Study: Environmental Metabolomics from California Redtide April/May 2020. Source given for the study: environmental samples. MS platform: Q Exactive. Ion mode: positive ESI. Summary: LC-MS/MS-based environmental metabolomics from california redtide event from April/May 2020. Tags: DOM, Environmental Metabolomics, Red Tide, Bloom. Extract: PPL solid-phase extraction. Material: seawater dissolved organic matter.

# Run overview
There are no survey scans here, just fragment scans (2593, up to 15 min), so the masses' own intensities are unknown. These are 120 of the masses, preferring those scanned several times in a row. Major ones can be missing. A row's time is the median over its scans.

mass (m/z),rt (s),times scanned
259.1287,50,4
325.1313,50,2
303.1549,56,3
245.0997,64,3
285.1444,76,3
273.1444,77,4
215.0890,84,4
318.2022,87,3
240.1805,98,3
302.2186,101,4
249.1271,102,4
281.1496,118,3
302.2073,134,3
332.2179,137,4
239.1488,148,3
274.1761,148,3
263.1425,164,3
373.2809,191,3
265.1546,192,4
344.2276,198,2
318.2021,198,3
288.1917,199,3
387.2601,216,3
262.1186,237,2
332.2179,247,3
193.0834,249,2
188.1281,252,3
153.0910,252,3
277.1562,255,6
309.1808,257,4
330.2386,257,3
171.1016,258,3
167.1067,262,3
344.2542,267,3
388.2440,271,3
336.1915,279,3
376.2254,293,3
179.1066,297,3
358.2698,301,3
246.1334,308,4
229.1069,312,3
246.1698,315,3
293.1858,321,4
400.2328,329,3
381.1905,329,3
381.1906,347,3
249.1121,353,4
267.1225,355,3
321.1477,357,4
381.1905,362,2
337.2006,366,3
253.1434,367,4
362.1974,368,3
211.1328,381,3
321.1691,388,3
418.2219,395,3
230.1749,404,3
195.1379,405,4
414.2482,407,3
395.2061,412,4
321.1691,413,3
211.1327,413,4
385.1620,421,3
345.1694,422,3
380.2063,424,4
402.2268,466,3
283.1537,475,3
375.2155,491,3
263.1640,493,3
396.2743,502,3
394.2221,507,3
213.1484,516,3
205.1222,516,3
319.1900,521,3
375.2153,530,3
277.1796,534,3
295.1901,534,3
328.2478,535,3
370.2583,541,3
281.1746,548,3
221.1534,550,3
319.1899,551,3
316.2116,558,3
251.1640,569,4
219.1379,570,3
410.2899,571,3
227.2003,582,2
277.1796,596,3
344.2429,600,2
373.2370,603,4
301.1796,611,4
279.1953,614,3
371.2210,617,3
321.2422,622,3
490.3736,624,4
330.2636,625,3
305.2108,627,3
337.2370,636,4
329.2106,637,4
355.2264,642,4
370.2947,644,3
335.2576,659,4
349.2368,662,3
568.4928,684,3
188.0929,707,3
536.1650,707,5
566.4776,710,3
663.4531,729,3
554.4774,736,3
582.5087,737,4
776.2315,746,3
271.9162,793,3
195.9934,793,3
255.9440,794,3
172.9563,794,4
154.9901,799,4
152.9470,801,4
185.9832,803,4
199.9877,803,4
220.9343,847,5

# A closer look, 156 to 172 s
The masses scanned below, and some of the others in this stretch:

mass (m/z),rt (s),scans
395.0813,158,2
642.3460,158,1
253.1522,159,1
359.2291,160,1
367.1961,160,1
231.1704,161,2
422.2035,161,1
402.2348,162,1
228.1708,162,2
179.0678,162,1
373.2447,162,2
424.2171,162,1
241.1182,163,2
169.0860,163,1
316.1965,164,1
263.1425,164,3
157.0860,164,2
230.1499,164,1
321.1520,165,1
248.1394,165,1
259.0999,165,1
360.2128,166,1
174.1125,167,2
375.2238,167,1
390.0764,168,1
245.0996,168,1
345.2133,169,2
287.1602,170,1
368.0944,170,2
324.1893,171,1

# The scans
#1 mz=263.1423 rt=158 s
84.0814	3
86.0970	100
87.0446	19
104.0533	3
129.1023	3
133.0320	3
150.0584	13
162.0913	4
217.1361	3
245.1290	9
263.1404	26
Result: Likely Leu-met, CSCCC(NC(=O)C(N)CC(C)C)C(=O)O or a close isomer (C11H22N2O3S, [M+H]+). Estimated probability 0.74. Class: Carboxylic acids and derivatives.
Peaks:
  m/z 86.0970 C5H12N+
  m/z 87.0446 C4H7O2+
  m/z 150.0584 C5H12NO2S+
  m/z 263.1404 C11H23N2O3S+ precursor
Candidates for C11H22N2O3S [M+H]+, with the chance of each:
  Leu-met, CSCCC(NC(=O)C(N)CC(C)C)C(=O)O: 25%
  H-Ile-Met-OH, CCC(C)C(N)C(=O)NC(CCSC)C(=O)O: 7%
  none of these: 68%

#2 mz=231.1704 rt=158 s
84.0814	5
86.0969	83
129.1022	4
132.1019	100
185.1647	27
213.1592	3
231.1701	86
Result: C11H23N2O3+; most likely C11H22N2O3 as [M+H]+. No structure assigned. Estimated probability 0.99. Class: Carboxylic acids and derivatives.
Peaks:
  m/z 84.0814 C5H10N+
  m/z 86.0969 C5H12N+
  m/z 129.1022 C6H13N2O+
  m/z 132.1019 C6H14NO2+ loss of C5H9NO
  m/z 185.1647 C10H21N2O+ loss of CH2O2
  m/z 231.1701 C11H23N2O3+ precursor
Candidates for C11H22N2O3 [M+H]+, with the chance of each:
  Valylleucine, CC(C)CC(NC(=O)C(N)C(C)C)C(=O)O: 25%
  ValylIsoleucine, CCC(C)C(NC(=O)C(N)C(C)C)C(=O)O: 11%
  Leucylvaline, CC(C)CC(N)C(=O)NC(C(=O)O)C(C)C: 4%
  none of these: 60%

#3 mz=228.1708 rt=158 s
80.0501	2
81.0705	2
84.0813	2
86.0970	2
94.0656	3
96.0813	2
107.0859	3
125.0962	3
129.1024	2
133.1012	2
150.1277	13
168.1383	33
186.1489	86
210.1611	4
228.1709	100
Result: Best ion formula, uncertain: C11H22N3O2+. Estimated probability 0.80.
Peaks:
  m/z 150.1277 C10H16N+ loss of CH6N2O2
  m/z 168.1383 C10H18NO+ loss of CH4N2O
  m/z 186.1489 C10H20NO2+ loss of CH2N2
  m/z 210.1611 C11H20N3O+ loss of H2O
  m/z 228.1709 C11H22N3O2+ precursor

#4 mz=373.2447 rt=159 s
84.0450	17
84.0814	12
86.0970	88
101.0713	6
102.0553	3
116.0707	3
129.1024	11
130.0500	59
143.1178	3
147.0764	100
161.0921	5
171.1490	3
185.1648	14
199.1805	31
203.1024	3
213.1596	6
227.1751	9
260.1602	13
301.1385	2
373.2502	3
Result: C17H33N4O5+; most likely C17H32N4O5 as [M+H]+. No structure assigned. Estimated probability 0.99.
Peaks:
  m/z 84.0450 C4H6NO+
  m/z 84.0814 C5H10N+
  m/z 86.0970 C5H12N+
  m/z 101.0713 C4H9N2O+
  m/z 129.1024 C6H13N2O+
  m/z 130.0500 C5H8NO3+
  m/z 147.0764 C5H11N2O3+
  m/z 161.0921 C6H13N2O3+
  m/z 185.1648 C10H21N2O+
  m/z 199.1805 C11H23N2O+
  m/z 213.1596 C11H21N2O2+
  m/z 227.1751 C12H23N2O2+
  m/z 260.1602 C11H22N3O4+

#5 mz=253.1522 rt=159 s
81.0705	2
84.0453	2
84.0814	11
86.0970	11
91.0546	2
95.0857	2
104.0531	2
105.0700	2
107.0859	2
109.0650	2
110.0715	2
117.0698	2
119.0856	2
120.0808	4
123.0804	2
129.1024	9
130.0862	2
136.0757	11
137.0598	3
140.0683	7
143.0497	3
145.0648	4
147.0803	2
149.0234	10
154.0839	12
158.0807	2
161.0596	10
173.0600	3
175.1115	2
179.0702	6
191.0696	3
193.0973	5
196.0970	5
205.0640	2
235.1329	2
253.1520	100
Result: Comes out with scan 2, and together they fit one molecule, C11H22N2O3, as [M+H]+ there and [M+Na]+ here. Likely H-Ile-Val-OH, CCC(C)C(N)C(=O)NC(C(=O)O)C(C)C or a close isomer (C11H22N2O3, [M+Na]+). Estimated probability 0.76. Class: Carboxylic acids and derivatives. This ion alone may not settle the call.
Peaks:
  m/z 81.0705 C6H9+
  m/z 84.0453 C4H6NO+
  m/z 84.0814 C5H10N+
  m/z 86.0970 C5H12N+
  m/z 91.0546 C7H7+
  m/z 95.0857 C7H11+
  m/z 105.0700 C8H9+
  m/z 107.0859 C8H11+
  m/z 109.0650 C7H9O+
  m/z 117.0698 C9H9+
  m/z 119.0856 C9H11+
  m/z 120.0808 C8H10N+
  m/z 123.0804 C8H11O+
  m/z 129.1024 C6H13N2O+
  m/z 130.0862 C6H12NO2+
  m/z 136.0757 C8H10NO+
  m/z 137.0598 C8H9O2+
  m/z 140.0683 C5H11NNaO2+
  m/z 147.0803 C10H11O+
  m/z 154.0839 C6H13NNaO2+ loss of C5H9NO
  m/z 158.0807 C7H12NO3+ loss of C4H10NNa
  m/z 253.1520 C11H22N2NaO3+ precursor

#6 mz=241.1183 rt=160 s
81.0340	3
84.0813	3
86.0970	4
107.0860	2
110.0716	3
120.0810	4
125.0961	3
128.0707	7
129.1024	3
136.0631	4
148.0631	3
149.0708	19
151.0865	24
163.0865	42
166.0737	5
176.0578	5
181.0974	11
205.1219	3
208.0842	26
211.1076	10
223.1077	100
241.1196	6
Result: C11H17N2O4+; most likely C11H16N2O4 as [M+H]+. No structure assigned. Estimated probability 0.98. Class: Benzene and substituted derivatives.
Peaks:
  m/z 86.0970 C5H12N+
  m/z 128.0707 C6H10NO2+
  m/z 149.0708 C8H9N2O+ loss of C3H8O3
  m/z 151.0865 C8H11N2O+ loss of C3H6O3
  m/z 163.0865 C9H11N2O+ loss of C2H6O3
  m/z 181.0974 C9H13N2O2+ loss of C2H4O2
  m/z 208.0842 C10H12N2O3+•
  m/z 211.1076 C10H15N2O3+ loss of CH2O
  m/z 223.1077 C11H15N2O3+ loss of H2O
  m/z 241.1196 C11H17N2O4+ precursor

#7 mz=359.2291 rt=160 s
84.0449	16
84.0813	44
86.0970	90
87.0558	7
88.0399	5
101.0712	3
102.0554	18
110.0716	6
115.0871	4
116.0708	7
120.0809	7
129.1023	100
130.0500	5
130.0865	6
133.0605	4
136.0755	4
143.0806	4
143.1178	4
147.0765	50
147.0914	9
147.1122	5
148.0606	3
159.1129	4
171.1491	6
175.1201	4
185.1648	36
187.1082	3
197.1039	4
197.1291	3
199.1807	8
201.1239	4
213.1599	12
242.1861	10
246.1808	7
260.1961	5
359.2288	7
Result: C16H31N4O5+; most likely C16H30N4O5 as [M+H]+. No structure assigned. Estimated probability 0.95. Class: Polypeptides.
Peaks:
  m/z 84.0449 C4H6NO+
  m/z 84.0813 C5H10N+
  m/z 86.0970 C5H12N+
  m/z 87.0558 C3H7N2O+
  m/z 88.0399 C3H6NO2+
  m/z 102.0554 C4H8NO2+
  m/z 110.0716 C5H8N3+
  m/z 116.0708 C5H10NO2+
  m/z 120.0809 C8H10N+
  m/z 129.1023 C6H13N2O+
  m/z 130.0500 C5H8NO3+
  m/z 130.0865 C6H12NO2+
  m/z 133.0605 C4H9N2O3+
  m/z 147.0765 C5H11N2O3+
  m/z 147.0914 C9H11N2+
  m/z 147.1122 C6H15N2O2+
  m/z 171.1491 C9H19N2O+
  m/z 185.1648 C10H21N2O+
  m/z 199.1807 C11H23N2O+
  m/z 213.1599 C11H21N2O2+
  m/z 242.1861 C12H24N3O2+
  m/z 246.1808 C11H24N3O3+
  m/z 260.1961 C12H26N3O3+ loss of C4H5NO2
  m/z 359.2288 C16H31N4O5+ precursor

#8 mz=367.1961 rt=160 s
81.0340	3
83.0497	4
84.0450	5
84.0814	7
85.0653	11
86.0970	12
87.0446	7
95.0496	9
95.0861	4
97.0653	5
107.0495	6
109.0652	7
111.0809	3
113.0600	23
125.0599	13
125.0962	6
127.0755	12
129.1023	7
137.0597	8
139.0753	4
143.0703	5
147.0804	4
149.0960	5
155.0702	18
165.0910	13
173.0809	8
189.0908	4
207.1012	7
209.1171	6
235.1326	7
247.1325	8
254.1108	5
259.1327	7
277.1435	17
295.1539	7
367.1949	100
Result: By mass alone: 155.0702 C8H11O3+, 149.0960 C10H13O+, 143.0703 C7H11O3+, 129.1023 C6H13N2O+, 127.0755 C7H11O2+, 125.0962 C8H13O+, 125.0599 C7H9O2+, 113.0600 C6H9O2+, 111.0809 C7H11O+, 109.0652 C7H9O+, 107.0495 C7H7O+, 97.0653 C6H9O+, 95.0861 C7H11+, 95.0496 C6H7O+, 87.0446 C4H7O2+, 86.0970 C5H12N+, 85.0653 C5H9O+, 84.0814 C5H10N+, 84.0450 C4H6NO+, 83.0497 C5H7O+, 81.0340 C5H5O+. Commonly read as 86.0970 (leucine or isoleucine immonium), 84.0814 (lysine or pipecolate immonium), 84.0450 (glutamate or glutamine fragment), though other structures fit.

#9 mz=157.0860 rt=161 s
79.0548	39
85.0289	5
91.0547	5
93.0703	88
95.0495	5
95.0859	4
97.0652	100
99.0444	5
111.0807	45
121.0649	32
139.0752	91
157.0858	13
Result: The ion is C8H13O3+. Estimated probability 1.00.
Peaks:
  m/z 79.0548 C6H7+ loss of C2H6O3
  m/z 85.0289 C4H5O2+ loss of C4H8O
  m/z 91.0547 C7H7+
  m/z 93.0703 C7H9+ loss of CH2O2 + H2O
  m/z 95.0495 C6H7O+ loss of C2H6O2
  m/z 95.0859 C7H11+ loss of CH2O3
  m/z 97.0652 C6H9O+ loss of C2H4O2
  m/z 99.0444 C5H7O2+ loss of C3H6O
  m/z 111.0807 C7H11O+ loss of CH2O2
  m/z 121.0649 C8H9O+ loss of 2 H2O
  m/z 139.0752 C8H11O2+ loss of H2O
  m/z 157.0858 C8H13O3+ precursor

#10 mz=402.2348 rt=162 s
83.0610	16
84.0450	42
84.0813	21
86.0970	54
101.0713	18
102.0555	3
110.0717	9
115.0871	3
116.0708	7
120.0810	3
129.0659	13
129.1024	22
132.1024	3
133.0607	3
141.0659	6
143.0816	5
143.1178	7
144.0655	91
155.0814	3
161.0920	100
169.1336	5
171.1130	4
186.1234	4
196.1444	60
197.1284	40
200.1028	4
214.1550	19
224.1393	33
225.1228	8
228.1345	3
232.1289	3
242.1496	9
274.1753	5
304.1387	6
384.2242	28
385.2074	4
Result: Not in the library, but it fragments like glutaminylleucyllysine (CC(C)CC(NC(=O)C(N)CCC(N)=O)C(=O)NC(CCCCN)C(=O)O) offset by +13.9793 = +O -H2. Likely C17H31N5O6, observed as [M+H]+. Probably CH2 oxidized to a carbonyl; the site is not known. The formula is firmer than the structure.
Peaks:
  m/z 83.0610 C4H7N2+
  m/z 84.0450 C4H6NO+
  m/z 84.0813 C5H10N+
  m/z 86.0970 C5H12N+
  m/z 101.0713 C4H9N2O+
  m/z 102.0555 C4H8NO2+
  m/z 110.0717 C5H8N3+
  m/z 115.0871 C5H11N2O+
  m/z 116.0708 C5H10NO2+
  m/z 129.0659 C5H9N2O2+
  m/z 129.1024 C6H13N2O+
  m/z 141.0659 C6H9N2O2+
  m/z 143.0816 C6H11N2O2+
  m/z 144.0655 C6H10NO3+
  m/z 161.0920 C6H13N2O3+
  m/z 169.1336 C9H17N2O+
  m/z 196.1444 C10H18N3O+
  m/z 197.1284 C10H17N2O2+
  m/z 214.1550 C10H20N3O2+
  m/z 224.1393 C11H18N3O2+
  m/z 225.1228 C11H17N2O3+
  m/z 228.1345 C10H18N3O3+
  m/z 242.1496 C11H20N3O3+
  m/z 274.1753 C12H24N3O4+
  m/z 384.2242 C17H30N5O5+ loss of H2O
  m/z 385.2074 C17H29N4O6+ loss of NH3

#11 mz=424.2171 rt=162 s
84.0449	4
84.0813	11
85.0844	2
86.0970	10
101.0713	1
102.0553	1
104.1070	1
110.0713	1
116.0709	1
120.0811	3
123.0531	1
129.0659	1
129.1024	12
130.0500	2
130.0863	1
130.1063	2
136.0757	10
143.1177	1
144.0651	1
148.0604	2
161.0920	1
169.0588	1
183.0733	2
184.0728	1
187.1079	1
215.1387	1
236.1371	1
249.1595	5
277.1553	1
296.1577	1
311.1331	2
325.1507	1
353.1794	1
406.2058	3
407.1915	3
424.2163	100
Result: Elutes with scan 10, and together they fit one molecule, C17H31N5O6, as [M+H]+ there and [M+Na]+ here. The ion is then C17H31N5NaO6+.
Peaks:
  m/z 84.0449 C4H6NO+
  m/z 84.0813 C5H10N+
  m/z 86.0970 C5H12N+
  m/z 101.0713 C4H9N2O+
  m/z 102.0553 C4H8NO2+
  m/z 104.1070 C5H14NO+
  m/z 110.0713 C5H8N3+
  m/z 116.0709 C5H10NO2+
  m/z 120.0811 C8H10N+
  m/z 123.0531 C4H8N2NaO+
  m/z 129.0659 C5H9N2O2+
  m/z 129.1024 C6H13N2O+
  m/z 130.0500 C5H8NO3+
  m/z 130.0863 C6H12NO2+
  m/z 136.0757 C8H10NO+
  m/z 143.1177 C7H15N2O+
  m/z 144.0651 C6H10NO3+
  m/z 161.0920 C6H13N2O3+
  m/z 169.0588 C5H10N2NaO3+
  m/z 187.1079 C8H15N2O3+
  m/z 215.1387 C10H19N2O3+
  m/z 236.1371 C10H19N3NaO2+
  m/z 249.1595 C14H21N2O2+
  m/z 277.1553 C15H21N2O3+
  m/z 311.1331 C11H20N4NaO5+
  m/z 325.1507 C14H21N4O5+
  m/z 353.1794 C14H26N4NaO5+ loss of C3H5NO
  m/z 406.2058 C17H29N5NaO5+ loss of H2O
  m/z 407.1915 C17H28N4NaO6+ loss of NH3
  m/z 424.2163 C17H31N5NaO6+ precursor

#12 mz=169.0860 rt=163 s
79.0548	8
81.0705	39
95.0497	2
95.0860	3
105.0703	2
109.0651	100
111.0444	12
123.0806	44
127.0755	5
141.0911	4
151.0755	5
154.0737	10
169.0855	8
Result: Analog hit: Vanylglycol | COc1cc(C(O)CO)ccc1O | [M+H-H2O]+ | delta +2.0157 | +H2. That gives C9H13O3+. Treat the relationship as a lead only.
Peaks:
  m/z 79.0548 C6H7+ loss of C3H6O3
  m/z 81.0705 C6H9+ loss of C3H4O3
  m/z 95.0497 C6H7O+ loss of C3H6O2
  m/z 109.0651 C7H9O+ loss of C2H4O2
  m/z 111.0444 C6H7O2+ loss of C3H6O
  m/z 123.0806 C8H11O+ loss of CH2O2
  m/z 127.0755 C7H11O2+ loss of C2H2O
  m/z 151.0755 C9H11O2+ loss of H2O
  m/z 169.0855 C9H13O3+ precursor

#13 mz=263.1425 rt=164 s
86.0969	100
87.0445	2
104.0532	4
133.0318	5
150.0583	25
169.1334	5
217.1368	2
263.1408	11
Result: Likely Leu-met, CSCCC(NC(=O)C(N)CC(C)C)C(=O)O or a close isomer (C11H22N2O3S, [M+H]+). Estimated probability 0.75. Class: Carboxylic acids and derivatives.
Peaks:
  m/z 86.0969 C5H12N+
  m/z 104.0532 C4H10NS+
  m/z 133.0318 C5H9O2S+
  m/z 150.0583 C5H12NO2S+
  m/z 169.1334 C9H17N2O+ loss of C2H6O2S
  m/z 263.1408 C11H23N2O3S+ precursor
Candidates for C11H22N2O3S [M+H]+, with the chance of each:
  Leu-met, CSCCC(NC(=O)C(N)CC(C)C)C(=O)O: 25%
  H-Ile-Met-OH, CCC(C)C(N)C(=O)NC(CCSC)C(=O)O: 7%
  none of these: 68%

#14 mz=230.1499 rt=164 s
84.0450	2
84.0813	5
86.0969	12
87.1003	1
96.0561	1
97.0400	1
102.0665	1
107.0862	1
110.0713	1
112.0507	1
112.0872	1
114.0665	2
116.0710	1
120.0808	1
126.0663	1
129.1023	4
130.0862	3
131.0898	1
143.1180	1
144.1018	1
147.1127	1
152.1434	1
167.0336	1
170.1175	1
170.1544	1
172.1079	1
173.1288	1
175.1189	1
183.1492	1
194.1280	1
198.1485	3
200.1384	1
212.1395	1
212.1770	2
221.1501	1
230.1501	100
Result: Best ion formula, uncertain: C10H20N3O3+. Estimated probability 0.78.
Peaks:
  m/z 84.0450 C4H6NO+
  m/z 84.0813 C5H10N+
  m/z 86.0969 C5H12N+
  m/z 96.0561 C4H6N3+
  m/z 97.0400 C4H5N2O+
  m/z 102.0665 C3H8N3O+
  m/z 107.0862 C8H11+
  m/z 110.0713 C5H8N3+
  m/z 112.0507 C4H6N3O+
  m/z 112.0872 C5H10N3+
  m/z 114.0665 C4H8N3O+
  m/z 116.0710 C5H10NO2+
  m/z 120.0808 C8H10N+
  m/z 126.0663 C5H8N3O+
  m/z 129.1023 C6H13N2O+
  m/z 130.0862 C6H12NO2+
  m/z 143.1180 C7H15N2O+ loss of C3H5NO2
  m/z 144.1018 C7H14NO2+ loss of C3H6N2O
  m/z 147.1127 C6H15N2O2+ loss of C4H5NO
  m/z 170.1175 C9H16NO2+ loss of CH4N2O
  m/z 172.1079 C7H14N3O2+ loss of C3H6O
  m/z 173.1288 C8H17N2O2+ loss of C2H3NO
  m/z 194.1280 C10H16N3O+ loss of 2 H2O
  m/z 212.1395 C10H18N3O2+ loss of H2O
  m/z 230.1501 C10H20N3O3+ precursor

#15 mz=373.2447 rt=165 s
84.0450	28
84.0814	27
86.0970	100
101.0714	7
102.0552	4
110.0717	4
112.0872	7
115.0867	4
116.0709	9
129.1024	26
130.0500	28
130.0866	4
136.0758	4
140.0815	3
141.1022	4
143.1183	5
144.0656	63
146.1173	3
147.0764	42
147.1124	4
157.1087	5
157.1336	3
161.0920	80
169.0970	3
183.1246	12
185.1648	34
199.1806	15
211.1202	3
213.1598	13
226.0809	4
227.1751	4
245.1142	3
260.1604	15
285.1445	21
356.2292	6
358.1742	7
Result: C17H33N4O5+; most likely C17H32N4O5 as [M+H]+. No structure assigned. Estimated probability 0.95.
Peaks:
  m/z 84.0450 C4H6NO+
  m/z 84.0814 C5H10N+
  m/z 86.0970 C5H12N+
  m/z 101.0714 C4H9N2O+
  m/z 102.0552 C4H8NO2+
  m/z 110.0717 C5H8N3+
  m/z 112.0872 C5H10N3+
  m/z 116.0709 C5H10NO2+
  m/z 129.1024 C6H13N2O+
  m/z 130.0500 C5H8NO3+
  m/z 141.1022 C7H13N2O+
  m/z 143.1183 C7H15N2O+
  m/z 144.0656 C6H10NO3+
  m/z 147.0764 C5H11N2O3+
  m/z 157.1087 C6H13N4O+
  m/z 161.0920 C6H13N2O3+
  m/z 183.1246 C8H15N4O+
  m/z 185.1648 C10H21N2O+
  m/z 199.1806 C11H23N2O+
  m/z 213.1598 C11H21N2O2+
  m/z 260.1604 C11H22N3O4+
  m/z 285.1445 C13H21N2O5+ loss of C4H12N2

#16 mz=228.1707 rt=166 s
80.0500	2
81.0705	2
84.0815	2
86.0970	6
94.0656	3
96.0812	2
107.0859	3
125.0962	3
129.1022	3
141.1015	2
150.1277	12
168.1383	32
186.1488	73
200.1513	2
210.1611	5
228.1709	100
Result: Best ion formula, uncertain: C11H22N3O2+. Estimated probability 0.80.
Peaks:
  m/z 86.0970 C5H12N+
  m/z 94.0656 C6H8N+
  m/z 125.0962 C8H13O+
  m/z 129.1022 C6H13N2O+ loss of C5H9NO
  m/z 150.1277 C10H16N+ loss of CH6N2O2
  m/z 168.1383 C10H18NO+ loss of CH4N2O
  m/z 186.1488 C10H20NO2+ loss of CH2N2
  m/z 210.1611 C11H20N3O+ loss of H2O
  m/z 228.1709 C11H22N3O2+ precursor

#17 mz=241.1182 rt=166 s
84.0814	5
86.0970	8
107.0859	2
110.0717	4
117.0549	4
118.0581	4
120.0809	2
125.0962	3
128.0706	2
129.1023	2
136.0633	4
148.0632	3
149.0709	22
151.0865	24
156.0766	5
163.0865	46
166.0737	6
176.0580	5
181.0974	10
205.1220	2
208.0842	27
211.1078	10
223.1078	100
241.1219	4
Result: C11H17N2O4+; most likely C11H16N2O4 as [M+H]+. No structure assigned. Estimated probability 0.98. Class: Benzene and substituted derivatives.
Peaks:
  m/z 84.0814 C5H10N+
  m/z 86.0970 C5H12N+
  m/z 149.0709 C8H9N2O+ loss of C3H8O3
  m/z 151.0865 C8H11N2O+ loss of C3H6O3
  m/z 163.0865 C9H11N2O+ loss of C2H6O3
  m/z 181.0974 C9H13N2O2+ loss of C2H4O2
  m/z 208.0842 C10H12N2O3+•
  m/z 211.1078 C10H15N2O3+ loss of CH2O
  m/z 223.1078 C11H15N2O3+ loss of H2O

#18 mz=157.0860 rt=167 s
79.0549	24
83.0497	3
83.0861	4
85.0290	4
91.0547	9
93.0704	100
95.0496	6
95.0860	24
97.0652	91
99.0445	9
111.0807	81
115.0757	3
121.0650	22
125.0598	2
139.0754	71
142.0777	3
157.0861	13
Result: C8H13O3+; most likely C8H12O3 as [M+H]+. No structure assigned. Estimated probability 0.91.
Peaks:
  m/z 79.0549 C6H7+ loss of C2H6O3
  m/z 83.0861 C6H11+ loss of C2H2O3
  m/z 91.0547 C7H7+
  m/z 93.0704 C7H9+ loss of CH2O2 + H2O
  m/z 95.0496 C6H7O+ loss of C2H6O2
  m/z 95.0860 C7H11+ loss of CH2O3
  m/z 97.0652 C6H9O+ loss of C2H4O2
  m/z 99.0445 C5H7O2+ loss of C3H6O
  m/z 111.0807 C7H11O+ loss of CH2O2
  m/z 121.0650 C8H9O+ loss of 2 H2O
  m/z 139.0754 C8H11O2+ loss of H2O
  m/z 157.0861 C8H13O3+ precursor
Candidates for C8H12O3 [M+H]+, with the chance of each:
  4-(3-oxobutyl)oxolan-2-one, CC(=O)CCC1COC(=O)C1: 14%
  5-(3-oxobutyl)oxolan-2-one, CC(=O)CCC1CCC(=O)O1: 7%
  5,5-dimethyl-3,3a,6,6a-tetrahydrofuro[3,2-b]furan-2-one, CC1(C)CC2OC(=O)CC2O1: 6%
  none of these: 73%

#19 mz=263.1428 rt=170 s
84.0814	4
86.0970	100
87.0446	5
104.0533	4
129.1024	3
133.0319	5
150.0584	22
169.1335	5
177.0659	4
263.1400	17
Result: Likely Leu-met, CSCCC(NC(=O)C(N)CC(C)C)C(=O)O or a close isomer (C11H22N2O3S, [M+H]+). Estimated probability 0.75. Class: Carboxylic acids and derivatives.
Peaks:
  m/z 86.0970 C5H12N+
  m/z 87.0446 C4H7O2+
  m/z 104.0533 C4H10NS+
  m/z 133.0319 C5H9O2S+
  m/z 150.0584 C5H12NO2S+
  m/z 169.1335 C9H17N2O+ loss of C2H6O2S
  m/z 263.1400 C11H23N2O3S+ precursor
Candidates for C11H22N2O3S [M+H]+, with the chance of each:
  Leu-met, CSCCC(NC(=O)C(N)CC(C)C)C(=O)O: 25%
  H-Ile-Met-OH, CCC(C)C(N)C(=O)NC(CCSC)C(=O)O: 7%
  none of these: 68%

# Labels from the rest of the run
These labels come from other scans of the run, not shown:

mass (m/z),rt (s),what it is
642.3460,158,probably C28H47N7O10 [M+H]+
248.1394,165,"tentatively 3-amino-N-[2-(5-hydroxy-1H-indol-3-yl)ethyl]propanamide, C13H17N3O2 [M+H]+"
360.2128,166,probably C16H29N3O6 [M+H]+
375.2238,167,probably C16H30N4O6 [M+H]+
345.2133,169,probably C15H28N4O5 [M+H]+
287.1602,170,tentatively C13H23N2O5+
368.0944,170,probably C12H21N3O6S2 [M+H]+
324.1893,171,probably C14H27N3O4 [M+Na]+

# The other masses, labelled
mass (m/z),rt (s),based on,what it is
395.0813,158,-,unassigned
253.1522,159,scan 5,"likely H-Ile-Val-OH or an isomer, C11H22N2O3 [M+Na]+"
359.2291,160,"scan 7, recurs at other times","probably C16H30N4O5 [M+H]+ (perhaps background, or a peak's tail)"
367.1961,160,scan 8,unassigned
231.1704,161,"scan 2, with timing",probably [M+H]+ of the molecule that gives 253.1522 (likely H-Ile-Val-OH or an isomer)
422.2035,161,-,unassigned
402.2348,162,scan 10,probably C17H31N5O6 [M+H]+
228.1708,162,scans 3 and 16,tentatively C11H22N3O2+
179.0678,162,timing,probably [M+Na]+ of the molecule that gives 157.0860 (C8H12O3)
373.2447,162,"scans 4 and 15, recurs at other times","probably C17H32N4O5 [M+H]+ (perhaps background, or a peak's tail)"
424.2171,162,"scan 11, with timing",probably [M+Na]+ of the molecule that gives 402.2348 (C17H31N5O6)
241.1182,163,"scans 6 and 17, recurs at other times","probably C11H16N2O4 [M+H]+ (perhaps background, or a peak's tail)"
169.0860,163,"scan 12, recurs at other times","C9H13O3+ (perhaps background, or a peak's tail)"
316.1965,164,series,"probably a PEG-type polymer or detergent, in a series with steps of C2H4O"
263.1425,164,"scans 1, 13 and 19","likely Leu-met or an isomer, C11H22N2O3S [M+H]+"
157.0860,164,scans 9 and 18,probably C8H12O3 [M+H]+
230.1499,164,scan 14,tentatively C10H20N3O3+
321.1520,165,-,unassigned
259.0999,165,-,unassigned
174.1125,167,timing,probably [M+NH4]+ of the molecule that gives 157.0860 (C8H12O3)
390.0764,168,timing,probably [M+Na]+ of the molecule that gives 368.0944 (C12H21N3O6S2)
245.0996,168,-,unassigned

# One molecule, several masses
- At 159 s, 2 masses probably come from one molecule, likely H-Ile-Val-OH or an isomer (C11H22N2O3): 253.1522 [M+Na]+ and 231.1704 [M+H]+.
- At 162 s, 2 masses probably come from one molecule, C17H31N5O6: 402.2348 [M+H]+ and 424.2171 [M+Na]+.
- At 164 s, 3 masses probably come from one molecule, C8H12O3: 157.0860 [M+H]+, 179.0678 [M+Na]+ and 174.1125 [M+NH4]+.
- At 170 s, 2 masses probably come from one molecule, C12H21N3O6S2: 368.0944 [M+H]+ and 390.0764 [M+Na]+.